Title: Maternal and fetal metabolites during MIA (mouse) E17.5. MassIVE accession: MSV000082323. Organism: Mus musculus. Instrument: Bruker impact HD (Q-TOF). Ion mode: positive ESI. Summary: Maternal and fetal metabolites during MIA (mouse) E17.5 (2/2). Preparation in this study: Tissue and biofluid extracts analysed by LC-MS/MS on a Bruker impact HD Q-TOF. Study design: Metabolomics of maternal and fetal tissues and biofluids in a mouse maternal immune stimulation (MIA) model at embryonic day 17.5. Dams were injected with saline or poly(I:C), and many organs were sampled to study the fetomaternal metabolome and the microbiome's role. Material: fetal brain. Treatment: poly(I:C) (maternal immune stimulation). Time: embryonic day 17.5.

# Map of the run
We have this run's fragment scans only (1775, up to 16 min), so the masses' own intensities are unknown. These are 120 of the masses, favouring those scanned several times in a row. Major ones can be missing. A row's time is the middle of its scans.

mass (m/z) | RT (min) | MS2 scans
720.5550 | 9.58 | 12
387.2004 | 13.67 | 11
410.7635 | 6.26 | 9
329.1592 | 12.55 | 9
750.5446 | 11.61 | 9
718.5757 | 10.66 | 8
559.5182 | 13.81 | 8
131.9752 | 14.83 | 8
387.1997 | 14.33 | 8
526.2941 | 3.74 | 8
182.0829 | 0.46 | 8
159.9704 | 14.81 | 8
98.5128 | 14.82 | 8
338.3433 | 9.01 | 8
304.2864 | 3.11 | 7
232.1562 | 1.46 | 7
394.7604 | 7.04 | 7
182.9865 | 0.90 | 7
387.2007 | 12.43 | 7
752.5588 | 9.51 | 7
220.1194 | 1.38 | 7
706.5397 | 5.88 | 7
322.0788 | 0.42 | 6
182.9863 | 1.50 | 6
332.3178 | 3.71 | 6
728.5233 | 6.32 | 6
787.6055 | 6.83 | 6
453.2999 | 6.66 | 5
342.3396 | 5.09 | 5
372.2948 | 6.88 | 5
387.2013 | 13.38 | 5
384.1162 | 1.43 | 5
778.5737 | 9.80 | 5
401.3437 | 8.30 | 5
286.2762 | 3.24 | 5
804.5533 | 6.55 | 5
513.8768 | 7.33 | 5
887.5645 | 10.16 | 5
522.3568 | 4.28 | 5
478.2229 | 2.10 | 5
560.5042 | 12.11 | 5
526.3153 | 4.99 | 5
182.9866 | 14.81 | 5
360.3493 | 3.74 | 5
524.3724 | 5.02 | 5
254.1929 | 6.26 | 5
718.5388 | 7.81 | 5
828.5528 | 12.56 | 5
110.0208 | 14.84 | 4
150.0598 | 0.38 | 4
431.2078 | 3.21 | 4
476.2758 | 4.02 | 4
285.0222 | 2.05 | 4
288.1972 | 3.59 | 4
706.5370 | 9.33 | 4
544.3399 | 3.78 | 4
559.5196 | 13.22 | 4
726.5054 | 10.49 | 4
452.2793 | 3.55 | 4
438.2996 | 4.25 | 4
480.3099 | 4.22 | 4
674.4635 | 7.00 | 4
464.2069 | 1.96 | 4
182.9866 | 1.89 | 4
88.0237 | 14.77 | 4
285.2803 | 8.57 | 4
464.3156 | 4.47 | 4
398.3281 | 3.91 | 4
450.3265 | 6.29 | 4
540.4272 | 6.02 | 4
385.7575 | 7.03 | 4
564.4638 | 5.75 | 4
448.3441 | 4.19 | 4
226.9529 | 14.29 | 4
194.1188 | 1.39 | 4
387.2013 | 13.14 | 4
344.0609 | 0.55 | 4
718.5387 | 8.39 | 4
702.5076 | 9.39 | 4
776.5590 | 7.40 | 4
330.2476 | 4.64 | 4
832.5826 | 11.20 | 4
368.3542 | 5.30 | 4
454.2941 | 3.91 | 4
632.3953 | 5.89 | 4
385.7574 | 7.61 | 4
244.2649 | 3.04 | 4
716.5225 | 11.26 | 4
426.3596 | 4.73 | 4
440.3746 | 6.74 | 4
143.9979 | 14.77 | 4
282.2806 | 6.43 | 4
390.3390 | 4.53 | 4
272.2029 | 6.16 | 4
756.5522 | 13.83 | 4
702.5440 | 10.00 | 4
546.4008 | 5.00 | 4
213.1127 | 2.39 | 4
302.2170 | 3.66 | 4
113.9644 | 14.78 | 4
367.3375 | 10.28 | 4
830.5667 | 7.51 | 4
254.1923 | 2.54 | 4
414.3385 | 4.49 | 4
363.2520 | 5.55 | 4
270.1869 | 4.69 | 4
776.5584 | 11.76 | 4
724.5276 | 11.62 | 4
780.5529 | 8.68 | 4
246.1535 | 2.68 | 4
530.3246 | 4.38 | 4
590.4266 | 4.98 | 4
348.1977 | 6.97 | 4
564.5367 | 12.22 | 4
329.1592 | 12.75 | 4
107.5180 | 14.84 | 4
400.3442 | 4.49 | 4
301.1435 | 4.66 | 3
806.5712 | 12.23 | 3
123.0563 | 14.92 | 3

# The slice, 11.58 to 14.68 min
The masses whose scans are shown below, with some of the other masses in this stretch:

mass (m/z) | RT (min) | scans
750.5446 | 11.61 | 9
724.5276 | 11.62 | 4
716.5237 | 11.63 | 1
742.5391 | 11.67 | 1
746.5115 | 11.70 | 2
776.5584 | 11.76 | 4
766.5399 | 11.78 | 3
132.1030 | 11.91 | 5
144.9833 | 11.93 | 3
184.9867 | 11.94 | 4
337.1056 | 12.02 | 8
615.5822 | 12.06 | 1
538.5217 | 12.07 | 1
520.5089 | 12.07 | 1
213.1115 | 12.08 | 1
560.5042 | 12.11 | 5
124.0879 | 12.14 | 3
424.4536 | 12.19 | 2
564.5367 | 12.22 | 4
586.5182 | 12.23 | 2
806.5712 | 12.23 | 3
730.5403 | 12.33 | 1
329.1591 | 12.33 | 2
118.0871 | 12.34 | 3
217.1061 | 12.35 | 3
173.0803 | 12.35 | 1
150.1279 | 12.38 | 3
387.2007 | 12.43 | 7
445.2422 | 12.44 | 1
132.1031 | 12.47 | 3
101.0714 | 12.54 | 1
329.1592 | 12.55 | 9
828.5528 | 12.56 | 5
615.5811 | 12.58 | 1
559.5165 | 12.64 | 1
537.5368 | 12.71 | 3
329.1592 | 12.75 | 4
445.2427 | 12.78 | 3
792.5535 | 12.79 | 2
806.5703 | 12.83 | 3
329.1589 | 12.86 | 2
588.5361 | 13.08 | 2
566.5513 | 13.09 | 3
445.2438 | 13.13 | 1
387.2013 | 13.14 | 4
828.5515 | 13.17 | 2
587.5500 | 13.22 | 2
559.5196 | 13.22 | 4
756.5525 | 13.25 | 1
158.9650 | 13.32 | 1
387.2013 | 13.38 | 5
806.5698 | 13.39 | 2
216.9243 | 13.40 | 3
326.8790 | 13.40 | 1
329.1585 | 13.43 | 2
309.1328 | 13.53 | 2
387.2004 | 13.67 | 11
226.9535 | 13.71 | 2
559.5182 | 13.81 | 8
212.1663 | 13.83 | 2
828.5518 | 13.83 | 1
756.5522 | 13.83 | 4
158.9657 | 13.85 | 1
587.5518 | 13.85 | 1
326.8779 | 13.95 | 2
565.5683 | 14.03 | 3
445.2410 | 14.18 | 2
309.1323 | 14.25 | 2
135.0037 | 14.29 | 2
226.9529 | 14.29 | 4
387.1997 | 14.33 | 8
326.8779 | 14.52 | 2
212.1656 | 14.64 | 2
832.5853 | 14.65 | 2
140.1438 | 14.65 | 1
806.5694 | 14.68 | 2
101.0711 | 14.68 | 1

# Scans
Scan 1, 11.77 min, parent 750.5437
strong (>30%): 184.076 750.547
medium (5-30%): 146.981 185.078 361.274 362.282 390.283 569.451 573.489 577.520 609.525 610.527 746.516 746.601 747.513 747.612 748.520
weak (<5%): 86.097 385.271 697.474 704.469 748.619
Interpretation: Tentative composition C43H77NO7P+. Likely class: Glycerophospholipids.
Annotated peaks: 86.097 C5H12N+; 361.274 C23H37O3+; 573.489 C37H65O4+; 750.547 C43H77NO7P+ (precursor)

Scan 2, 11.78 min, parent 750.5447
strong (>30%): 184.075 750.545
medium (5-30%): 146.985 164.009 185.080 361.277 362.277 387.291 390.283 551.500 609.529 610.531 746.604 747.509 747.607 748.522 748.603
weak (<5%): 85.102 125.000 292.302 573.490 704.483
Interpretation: Tentative composition C43H77NO7P+. Likely class: Glycerophospholipids.
Annotated peaks: 85.102 C6H13+; 125.000 C2H6O4P+; 146.985 C4H4O4P+; 292.302 C20H38N+; 361.277 C23H37O3+; 387.291 C25H39O3+; 573.490 C37H65O4+; 609.529 C41H69O3+; 750.545 C43H77NO7P+ (precursor)

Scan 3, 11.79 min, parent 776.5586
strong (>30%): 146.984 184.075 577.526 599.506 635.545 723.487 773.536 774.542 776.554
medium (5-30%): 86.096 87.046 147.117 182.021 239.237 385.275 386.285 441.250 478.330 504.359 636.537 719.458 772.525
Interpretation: Tentative composition C45H79NO7P+.
Annotated peaks: 86.096 C5H12N+; 87.046 C4H7O2+; 146.984 C4H4O4P+; 147.117 C11H15+; 182.021 C4H9NO5P+; 239.237 C16H31O+; 478.330 C24H49NO6P+; 504.359 C30H51NO3P+; 577.526 C37H69O4+; 599.506 C39H67O4+; 635.545 C43H71O3+; 776.554 C45H79NO7P+ (precursor)

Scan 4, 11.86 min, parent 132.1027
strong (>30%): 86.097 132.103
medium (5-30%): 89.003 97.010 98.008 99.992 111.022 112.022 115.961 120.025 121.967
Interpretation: Ion formula C6H14NO2+; adduct and structure open. A better scan would help confirm this.

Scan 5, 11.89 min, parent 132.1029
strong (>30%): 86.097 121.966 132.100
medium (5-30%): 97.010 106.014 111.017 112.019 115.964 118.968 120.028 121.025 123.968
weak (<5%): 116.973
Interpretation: C6H14NO2+; most likely C6H13NO2 as [M+H]+. No structure assigned.

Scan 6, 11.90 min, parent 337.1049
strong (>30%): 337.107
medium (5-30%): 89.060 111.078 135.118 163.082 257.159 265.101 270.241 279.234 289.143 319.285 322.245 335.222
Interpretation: Low-mass fragments fit 135.118 C10H15+, 89.060 C4H9O2+. Often a marker: 89.060 (polyethylene glycol unit); isomers are possible. No formula scored well. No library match.

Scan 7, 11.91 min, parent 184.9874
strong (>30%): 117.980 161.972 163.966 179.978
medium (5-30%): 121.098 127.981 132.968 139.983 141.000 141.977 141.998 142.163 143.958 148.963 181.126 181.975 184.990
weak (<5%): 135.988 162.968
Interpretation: Reads as inorganic or metal-containing ion.

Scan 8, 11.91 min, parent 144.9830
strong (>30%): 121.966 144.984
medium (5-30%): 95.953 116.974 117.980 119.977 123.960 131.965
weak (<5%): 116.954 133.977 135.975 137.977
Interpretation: Reads as inorganic or metal-containing ion.

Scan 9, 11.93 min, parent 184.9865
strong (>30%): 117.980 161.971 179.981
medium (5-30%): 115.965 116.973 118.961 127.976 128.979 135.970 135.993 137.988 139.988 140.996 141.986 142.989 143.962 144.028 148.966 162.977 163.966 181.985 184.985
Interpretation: Reads as inorganic or metal-containing ion.

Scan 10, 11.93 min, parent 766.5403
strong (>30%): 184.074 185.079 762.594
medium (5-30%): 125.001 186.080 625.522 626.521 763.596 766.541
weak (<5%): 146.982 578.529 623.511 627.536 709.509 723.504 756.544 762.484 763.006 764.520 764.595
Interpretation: Tentative composition C43H77NO8P+. Likely class: Glycerophospholipids.
Annotated peaks: 125.001 C2H6O4P+; 625.522 C41H69O4+; 766.541 C43H77NO8P+ (precursor)

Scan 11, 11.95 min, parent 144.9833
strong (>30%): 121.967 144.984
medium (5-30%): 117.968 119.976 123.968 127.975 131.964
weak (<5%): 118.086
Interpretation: Tentative composition C2H7ClO3P+. A better scan would help confirm this. Much of the strong signal is not assigned to this ion.

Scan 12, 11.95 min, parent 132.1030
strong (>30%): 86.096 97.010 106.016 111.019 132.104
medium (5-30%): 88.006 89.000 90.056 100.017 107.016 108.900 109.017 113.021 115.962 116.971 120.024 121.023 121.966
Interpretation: C6H14NO2+; most likely C6H13NO2 as [M+H]+. No structure assigned. Much of the strong signal is not assigned to this ion.

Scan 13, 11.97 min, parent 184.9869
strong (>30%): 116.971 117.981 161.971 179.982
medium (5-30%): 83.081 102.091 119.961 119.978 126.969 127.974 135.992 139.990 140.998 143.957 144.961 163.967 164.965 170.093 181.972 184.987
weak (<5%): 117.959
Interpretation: Reads as inorganic or metal-containing ion.

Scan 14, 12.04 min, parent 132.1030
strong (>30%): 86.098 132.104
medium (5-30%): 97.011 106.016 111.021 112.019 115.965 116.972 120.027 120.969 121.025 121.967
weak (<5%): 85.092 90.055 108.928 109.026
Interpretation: [M+H]+ of C6H13NO2; a weak lead is Leucine, CC(C)CC(N)C(=O)O or something close to it. Likely class: Carboxylic acids and derivatives. A better scan would help confirm this.
Annotated peaks: 86.098 C5H12N+ loss of CH2O2; 90.055 C3H8NO2+ loss of C3H6; 132.104 C6H14NO2+ (precursor)

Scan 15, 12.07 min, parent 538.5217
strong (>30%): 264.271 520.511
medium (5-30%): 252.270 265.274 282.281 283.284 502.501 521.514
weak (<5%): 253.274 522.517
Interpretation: ceramide; Cer 18:1;O2/16:0; C34H67NO3; [M+H]+.
Annotated peaks: 252.270 C17H34N+; 264.271 C18H34N+; 282.281 C18H36NO+; 502.501 C34H64NO+ loss of 2 H2O; 520.511 C34H66NO2+ loss of H2O

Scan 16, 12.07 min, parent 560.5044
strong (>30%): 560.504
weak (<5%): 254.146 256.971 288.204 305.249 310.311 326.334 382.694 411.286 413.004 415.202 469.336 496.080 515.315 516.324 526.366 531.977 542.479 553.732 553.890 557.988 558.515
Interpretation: Comes out with scan 15, and the two masses fit one molecule, C34H67NO3, as [M+H]+ there and [M+Na]+ here. Going by this scan only: Tentative composition C36H66NO3+. A better scan would help confirm this.

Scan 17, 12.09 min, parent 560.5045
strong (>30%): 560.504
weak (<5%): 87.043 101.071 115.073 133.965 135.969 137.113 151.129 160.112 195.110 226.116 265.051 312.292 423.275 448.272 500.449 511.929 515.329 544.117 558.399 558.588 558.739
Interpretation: Elutes with scan 15, and the two masses fit one molecule, C34H67NO3, as [M+H]+ there and [M+Na]+ here. Going by this scan only: Tentative composition C36H66NO3+. A better scan would help confirm this.

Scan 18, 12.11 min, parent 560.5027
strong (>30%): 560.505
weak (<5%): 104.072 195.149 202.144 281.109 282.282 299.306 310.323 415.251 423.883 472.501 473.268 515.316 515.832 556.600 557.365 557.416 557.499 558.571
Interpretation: Appears at about the same time as scan 15, and together they fit one molecule, C34H67NO3, as [M+H]+ there and [M+Na]+ here. Going by this scan only: Tentative composition C36H66NO3+. A better scan would help confirm this.

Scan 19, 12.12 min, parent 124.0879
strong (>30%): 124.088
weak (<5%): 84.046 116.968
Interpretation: Tentative composition C6H10N3+. Possibly formed in the source.

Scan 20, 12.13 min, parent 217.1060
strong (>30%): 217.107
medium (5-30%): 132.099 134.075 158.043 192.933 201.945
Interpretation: Reads as inorganic or metal-containing ion. A better scan would help confirm this.

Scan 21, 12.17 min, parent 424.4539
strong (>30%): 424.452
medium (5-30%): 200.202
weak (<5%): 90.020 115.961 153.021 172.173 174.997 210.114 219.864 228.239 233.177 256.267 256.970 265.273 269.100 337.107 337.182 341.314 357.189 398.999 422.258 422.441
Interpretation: Tentative composition C28H58NO+. A better scan would help confirm this.

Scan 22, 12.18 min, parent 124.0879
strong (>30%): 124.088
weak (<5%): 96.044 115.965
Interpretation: Ion formula C6H10N3+; adduct and structure open. A better scan would help confirm this.

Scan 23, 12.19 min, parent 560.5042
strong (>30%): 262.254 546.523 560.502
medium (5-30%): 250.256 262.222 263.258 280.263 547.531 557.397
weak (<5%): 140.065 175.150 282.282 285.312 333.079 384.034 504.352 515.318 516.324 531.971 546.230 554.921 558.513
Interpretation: Appears at about the same time as scan 15, and the two masses fit one molecule, C34H67NO3, as [M+H]+ there and [M+Na]+ here. Going by this scan only: A weak lead: Cer 36:4;O2, C36H65NO3, [M+H]+.
Annotated peaks: 250.256 C17H32N+; 262.254 C18H32N+; 280.263 C18H34NO+; 282.282 C18H36NO+; 560.502 C36H66NO3+ (precursor)

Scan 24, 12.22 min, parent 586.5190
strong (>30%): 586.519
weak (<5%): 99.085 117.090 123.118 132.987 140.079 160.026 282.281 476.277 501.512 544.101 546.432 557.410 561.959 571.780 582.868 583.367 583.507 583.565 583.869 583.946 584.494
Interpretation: Ion formula C36H69NNaO3+; adduct and structure open. This ion alone may not settle the call.

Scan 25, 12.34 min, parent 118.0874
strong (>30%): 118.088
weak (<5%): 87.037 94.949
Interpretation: Tentative composition C5H12NO2+. A better scan would help confirm this.

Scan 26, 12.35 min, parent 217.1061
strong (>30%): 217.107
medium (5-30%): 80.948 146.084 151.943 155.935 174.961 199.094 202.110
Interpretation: Reads as inorganic or metal-containing ion. A better scan would help confirm this.

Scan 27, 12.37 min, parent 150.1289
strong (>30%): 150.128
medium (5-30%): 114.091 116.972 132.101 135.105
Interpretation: Tentative composition C10H16N+.

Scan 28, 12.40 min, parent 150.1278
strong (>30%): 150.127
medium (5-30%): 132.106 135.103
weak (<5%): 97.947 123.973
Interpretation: Tentative composition C10H16N+.

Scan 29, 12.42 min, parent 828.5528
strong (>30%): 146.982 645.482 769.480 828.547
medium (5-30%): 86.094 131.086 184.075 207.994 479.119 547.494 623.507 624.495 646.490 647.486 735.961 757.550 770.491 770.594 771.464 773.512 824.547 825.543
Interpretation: Tentative composition C46H80NNaO8P+.
Annotated peaks: 131.086 C10H11+; 146.982 C2H5NaO4P+; 769.480 C43H71NaO8P+ loss of C3H9N; 828.547 C46H80NNaO8P+ (precursor)

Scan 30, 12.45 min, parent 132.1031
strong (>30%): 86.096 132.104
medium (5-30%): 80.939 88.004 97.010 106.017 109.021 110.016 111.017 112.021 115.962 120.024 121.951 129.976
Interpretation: C6H14NO2+; most likely C6H13NO2 as [M+H]+. No structure assigned.

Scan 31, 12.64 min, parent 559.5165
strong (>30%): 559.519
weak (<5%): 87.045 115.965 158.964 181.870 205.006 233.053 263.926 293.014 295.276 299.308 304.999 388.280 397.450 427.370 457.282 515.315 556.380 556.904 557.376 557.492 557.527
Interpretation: Ion formula C34H68N2NaO2+; adduct and structure open. This ion alone may not settle the call.

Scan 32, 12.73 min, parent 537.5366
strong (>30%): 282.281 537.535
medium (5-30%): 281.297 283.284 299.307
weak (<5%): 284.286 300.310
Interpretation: [M+H]+ of C34H68N2O2; a weak lead is N-[2-(hexadecanoylamino)ethyl]hexadecanamide, CCCCCCCCCCCCCCCC(=O)NCCNC(=O)CCCCCCCCCCCCCCC or something close to it. Likely class: Fatty Acyls.
Ranked candidates for C34H68N2O2 [M+H]+: N-[2-(hexadecanoylamino)ethyl]hexadecanamide, CCCCCCCCCCCCCCCC(=O)NCCNC(=O)CCCCCCCCCCCCCCC: 0.40; something else: 0.60
Annotated peaks: 281.297 C18H37N2+; 282.281 C18H36NO+; 299.307 C18H39N2O+; 537.535 C34H69N2O2+ (precursor)

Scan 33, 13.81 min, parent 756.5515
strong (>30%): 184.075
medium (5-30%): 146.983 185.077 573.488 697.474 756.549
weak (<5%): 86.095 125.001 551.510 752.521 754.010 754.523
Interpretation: Tentative composition C42H79NO8P+. A better scan would help confirm this.
Annotated peaks: 125.001 C2H6O4P+; 146.983 C4H4O4P+; 756.549 C42H79NO8P+ (precursor)

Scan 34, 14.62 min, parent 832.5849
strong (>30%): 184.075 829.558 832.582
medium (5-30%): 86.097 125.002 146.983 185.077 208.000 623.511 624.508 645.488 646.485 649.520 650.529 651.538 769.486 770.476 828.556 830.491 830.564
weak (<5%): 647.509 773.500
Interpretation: C48H83NO8P+; most likely C48H82NO8P as [M+H]+. No structure assigned. Likely class: Glycerophospholipids.
Annotated peaks: 86.097 C5H12N+; 125.002 C2H6O4P+; 208.000 C5H7NO6P+; 623.511 C41H67O4+; 645.488 C36H70O7P+; 646.485 C35H69NO7P+; 832.582 C48H83NO8P+ (precursor)

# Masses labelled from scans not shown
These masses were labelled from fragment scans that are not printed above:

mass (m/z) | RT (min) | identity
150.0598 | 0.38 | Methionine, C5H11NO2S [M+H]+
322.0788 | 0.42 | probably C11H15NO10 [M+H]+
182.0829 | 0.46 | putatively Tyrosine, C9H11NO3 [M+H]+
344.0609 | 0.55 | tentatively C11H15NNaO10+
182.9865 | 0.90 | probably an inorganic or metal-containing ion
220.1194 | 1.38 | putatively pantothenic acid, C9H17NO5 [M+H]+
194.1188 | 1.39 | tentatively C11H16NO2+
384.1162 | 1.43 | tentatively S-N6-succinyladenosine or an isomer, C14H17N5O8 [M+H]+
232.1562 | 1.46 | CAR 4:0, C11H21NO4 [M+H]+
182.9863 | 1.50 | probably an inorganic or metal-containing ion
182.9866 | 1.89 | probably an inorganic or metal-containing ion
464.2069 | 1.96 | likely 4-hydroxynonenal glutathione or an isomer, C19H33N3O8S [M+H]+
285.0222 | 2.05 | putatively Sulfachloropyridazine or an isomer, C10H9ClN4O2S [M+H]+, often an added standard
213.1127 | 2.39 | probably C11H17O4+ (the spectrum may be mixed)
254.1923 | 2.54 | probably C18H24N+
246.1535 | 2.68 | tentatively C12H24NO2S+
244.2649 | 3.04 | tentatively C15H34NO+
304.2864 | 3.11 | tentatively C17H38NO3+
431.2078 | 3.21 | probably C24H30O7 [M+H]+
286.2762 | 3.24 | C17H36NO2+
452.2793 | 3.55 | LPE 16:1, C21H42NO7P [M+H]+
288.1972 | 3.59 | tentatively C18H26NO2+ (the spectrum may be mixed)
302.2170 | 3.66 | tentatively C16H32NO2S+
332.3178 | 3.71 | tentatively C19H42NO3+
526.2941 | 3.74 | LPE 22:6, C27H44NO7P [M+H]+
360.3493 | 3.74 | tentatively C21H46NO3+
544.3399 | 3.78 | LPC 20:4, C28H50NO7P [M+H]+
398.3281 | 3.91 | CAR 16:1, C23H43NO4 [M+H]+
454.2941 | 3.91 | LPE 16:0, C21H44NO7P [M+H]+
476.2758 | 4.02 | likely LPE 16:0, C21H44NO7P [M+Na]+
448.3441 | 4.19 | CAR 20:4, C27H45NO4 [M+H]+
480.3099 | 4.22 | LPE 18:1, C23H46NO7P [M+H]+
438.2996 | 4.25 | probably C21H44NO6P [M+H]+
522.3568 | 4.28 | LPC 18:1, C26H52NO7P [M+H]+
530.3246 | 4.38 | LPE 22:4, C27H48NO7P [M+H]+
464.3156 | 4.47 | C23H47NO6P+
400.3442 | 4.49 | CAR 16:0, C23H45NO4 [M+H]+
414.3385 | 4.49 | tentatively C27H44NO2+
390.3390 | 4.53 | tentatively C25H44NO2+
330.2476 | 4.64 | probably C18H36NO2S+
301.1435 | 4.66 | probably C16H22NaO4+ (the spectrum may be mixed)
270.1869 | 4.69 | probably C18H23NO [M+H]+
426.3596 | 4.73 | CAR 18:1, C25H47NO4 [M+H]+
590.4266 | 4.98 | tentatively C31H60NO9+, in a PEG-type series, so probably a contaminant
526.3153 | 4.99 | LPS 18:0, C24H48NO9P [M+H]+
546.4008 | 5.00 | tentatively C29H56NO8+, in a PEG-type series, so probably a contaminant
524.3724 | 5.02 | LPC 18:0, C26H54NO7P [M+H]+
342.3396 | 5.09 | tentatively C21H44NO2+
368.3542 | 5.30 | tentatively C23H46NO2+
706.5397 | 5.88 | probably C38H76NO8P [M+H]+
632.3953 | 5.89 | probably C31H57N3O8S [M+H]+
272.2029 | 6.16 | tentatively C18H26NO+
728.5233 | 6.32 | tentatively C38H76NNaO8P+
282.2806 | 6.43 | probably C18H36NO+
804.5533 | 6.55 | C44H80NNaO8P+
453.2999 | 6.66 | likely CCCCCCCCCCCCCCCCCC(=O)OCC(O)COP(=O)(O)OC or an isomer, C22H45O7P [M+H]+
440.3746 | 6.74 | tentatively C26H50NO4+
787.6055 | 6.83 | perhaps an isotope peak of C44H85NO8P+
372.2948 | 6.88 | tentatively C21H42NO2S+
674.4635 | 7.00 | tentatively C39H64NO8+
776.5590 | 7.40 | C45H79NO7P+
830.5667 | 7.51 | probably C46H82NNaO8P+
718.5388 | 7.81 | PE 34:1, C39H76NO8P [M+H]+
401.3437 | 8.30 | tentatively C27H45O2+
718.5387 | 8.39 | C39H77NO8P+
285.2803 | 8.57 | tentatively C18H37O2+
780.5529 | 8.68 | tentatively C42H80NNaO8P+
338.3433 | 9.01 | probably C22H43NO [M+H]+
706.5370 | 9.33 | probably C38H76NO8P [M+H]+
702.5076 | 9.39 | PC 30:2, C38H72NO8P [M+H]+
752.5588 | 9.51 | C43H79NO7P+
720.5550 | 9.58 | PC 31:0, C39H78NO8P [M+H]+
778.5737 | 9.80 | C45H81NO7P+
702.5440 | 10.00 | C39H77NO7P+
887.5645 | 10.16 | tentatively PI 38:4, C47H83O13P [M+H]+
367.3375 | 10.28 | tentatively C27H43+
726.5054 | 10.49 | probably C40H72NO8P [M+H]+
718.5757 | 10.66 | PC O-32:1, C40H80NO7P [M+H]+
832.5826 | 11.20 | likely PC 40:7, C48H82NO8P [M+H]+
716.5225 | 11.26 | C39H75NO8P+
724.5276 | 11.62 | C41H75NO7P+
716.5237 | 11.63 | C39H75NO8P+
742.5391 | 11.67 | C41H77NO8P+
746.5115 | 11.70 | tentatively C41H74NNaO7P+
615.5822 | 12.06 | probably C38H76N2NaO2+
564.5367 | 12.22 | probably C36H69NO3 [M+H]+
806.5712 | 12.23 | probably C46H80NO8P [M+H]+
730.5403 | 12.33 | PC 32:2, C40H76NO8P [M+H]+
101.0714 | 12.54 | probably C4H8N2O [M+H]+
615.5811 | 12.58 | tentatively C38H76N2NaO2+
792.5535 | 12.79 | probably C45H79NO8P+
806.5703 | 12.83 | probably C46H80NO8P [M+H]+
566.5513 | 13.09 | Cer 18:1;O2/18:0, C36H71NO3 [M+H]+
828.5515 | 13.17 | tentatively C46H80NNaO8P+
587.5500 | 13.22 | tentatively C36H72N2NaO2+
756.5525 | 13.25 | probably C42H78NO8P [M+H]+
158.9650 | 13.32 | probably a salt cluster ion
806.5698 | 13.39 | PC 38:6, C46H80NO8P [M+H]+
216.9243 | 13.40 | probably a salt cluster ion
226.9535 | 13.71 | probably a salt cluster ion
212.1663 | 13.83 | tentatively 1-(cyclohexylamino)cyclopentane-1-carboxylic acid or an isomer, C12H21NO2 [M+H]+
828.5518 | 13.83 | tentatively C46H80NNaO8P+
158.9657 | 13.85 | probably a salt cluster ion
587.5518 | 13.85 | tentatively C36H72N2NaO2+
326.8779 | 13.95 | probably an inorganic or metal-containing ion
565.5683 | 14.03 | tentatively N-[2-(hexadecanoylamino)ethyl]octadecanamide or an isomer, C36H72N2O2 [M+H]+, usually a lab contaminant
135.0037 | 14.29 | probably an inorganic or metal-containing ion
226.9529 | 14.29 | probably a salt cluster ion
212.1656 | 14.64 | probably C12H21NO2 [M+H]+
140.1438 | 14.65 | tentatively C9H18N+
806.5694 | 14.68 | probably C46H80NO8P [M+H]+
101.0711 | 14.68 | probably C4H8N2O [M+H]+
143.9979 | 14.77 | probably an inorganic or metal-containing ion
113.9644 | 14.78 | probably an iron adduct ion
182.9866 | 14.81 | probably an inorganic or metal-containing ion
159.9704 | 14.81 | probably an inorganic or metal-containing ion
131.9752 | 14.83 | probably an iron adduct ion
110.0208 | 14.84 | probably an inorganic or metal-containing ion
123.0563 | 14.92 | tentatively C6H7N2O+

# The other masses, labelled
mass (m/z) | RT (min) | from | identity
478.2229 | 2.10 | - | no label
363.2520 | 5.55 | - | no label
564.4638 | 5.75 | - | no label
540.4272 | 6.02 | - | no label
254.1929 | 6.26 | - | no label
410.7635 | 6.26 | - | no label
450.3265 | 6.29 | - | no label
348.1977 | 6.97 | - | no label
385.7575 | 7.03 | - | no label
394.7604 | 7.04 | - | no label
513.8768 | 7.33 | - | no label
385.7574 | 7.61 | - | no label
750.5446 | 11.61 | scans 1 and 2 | tentatively C43H77NO7P+
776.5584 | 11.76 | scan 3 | tentatively C45H79NO7P+
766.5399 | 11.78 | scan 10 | tentatively C43H77NO8P+
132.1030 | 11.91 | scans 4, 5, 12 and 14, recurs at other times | tentatively Leucine or an isomer, C6H13NO2 [M+H]+ (perhaps background, or a peak's tail)
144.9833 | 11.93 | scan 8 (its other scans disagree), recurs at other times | probably an inorganic or metal-containing ion (perhaps background, or a peak's tail)
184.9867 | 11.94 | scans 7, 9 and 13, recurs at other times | probably an inorganic or metal-containing ion (perhaps background, or a peak's tail)
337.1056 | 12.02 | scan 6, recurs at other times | no label (perhaps background, or a peak's tail)
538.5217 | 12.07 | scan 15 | Cer 18:1;O2/16:0, C34H67NO3 [M+H]+
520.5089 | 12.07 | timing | probably [M+H-H2O]+ of the molecule that gives 538.5217 (Cer 18:1;O2/16:0)
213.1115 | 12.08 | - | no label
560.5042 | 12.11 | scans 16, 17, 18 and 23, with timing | tentatively Cer 36:4;O2, C36H65NO3 [M+H]+, though it may just be [M+Na]+ of the molecule that gives 538.5217 (Cer 18:1;O2/16:0)
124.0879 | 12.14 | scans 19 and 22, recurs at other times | tentatively C6H10N3+ (perhaps background, or a peak's tail)
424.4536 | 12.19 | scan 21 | tentatively C28H58NO+
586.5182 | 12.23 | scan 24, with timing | probably [M+Na]+ of the molecule that gives 564.5367 (C36H69NO3)
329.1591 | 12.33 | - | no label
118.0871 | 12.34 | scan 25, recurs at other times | tentatively C5H12NO2+ (perhaps background, or a peak's tail)
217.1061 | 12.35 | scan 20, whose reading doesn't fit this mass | no label
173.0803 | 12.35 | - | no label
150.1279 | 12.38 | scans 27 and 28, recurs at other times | tentatively C10H16N+ (perhaps background, or a peak's tail)
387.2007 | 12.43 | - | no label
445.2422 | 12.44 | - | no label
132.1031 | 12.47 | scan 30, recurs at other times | probably C6H13NO2 [M+H]+ (perhaps background, or a peak's tail)
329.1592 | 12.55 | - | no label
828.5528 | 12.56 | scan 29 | tentatively C46H80NNaO8P+
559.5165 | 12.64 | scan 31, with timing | probably [M+Na]+ of the molecule that gives 537.5368 (tentatively N-[2-(hexadecanoylamino)ethyl]hexadecanamide or an isomer), usually a lab contaminant
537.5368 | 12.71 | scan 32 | tentatively N-[2-(hexadecanoylamino)ethyl]hexadecanamide or an isomer, C34H68N2O2 [M+H]+, usually a lab contaminant
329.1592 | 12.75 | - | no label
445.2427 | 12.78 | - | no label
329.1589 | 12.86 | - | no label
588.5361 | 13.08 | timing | probably [M+Na]+ of the molecule that gives 566.5513 (Cer 18:1;O2/18:0)
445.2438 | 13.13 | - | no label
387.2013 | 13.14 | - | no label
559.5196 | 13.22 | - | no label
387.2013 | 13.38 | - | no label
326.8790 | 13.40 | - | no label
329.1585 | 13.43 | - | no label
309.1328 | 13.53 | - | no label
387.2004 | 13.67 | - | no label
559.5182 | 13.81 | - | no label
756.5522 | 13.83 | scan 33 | tentatively C42H79NO8P+
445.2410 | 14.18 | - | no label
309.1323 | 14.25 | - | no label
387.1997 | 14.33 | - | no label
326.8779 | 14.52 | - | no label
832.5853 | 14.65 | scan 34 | probably C48H82NO8P [M+H]+
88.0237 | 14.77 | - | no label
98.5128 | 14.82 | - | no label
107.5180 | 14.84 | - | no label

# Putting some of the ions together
- At 12.07 min, 2 masses probably come from one molecule, Cer 18:1;O2/16:0 (C34H67NO3): 538.5217 [M+H]+ and 520.5089 [M+H-H2O]+.
- At 12.22 min, 2 masses probably come from one molecule, C36H69NO3: 564.5367 [M+H]+ and 586.5182 [M+Na]+.
- At 12.71 min, 2 masses probably come from one molecule, tentatively N-[2-(hexadecanoylamino)ethyl]hexadecanamide or an isomer (C34H68N2O2), usually a lab contaminant: 537.5368 [M+H]+ and 559.5165 [M+Na]+.
- At 13.09 min, 2 masses probably come from one molecule, Cer 18:1;O2/18:0 (C36H71NO3): 566.5513 [M+H]+ and 588.5361 [M+Na]+.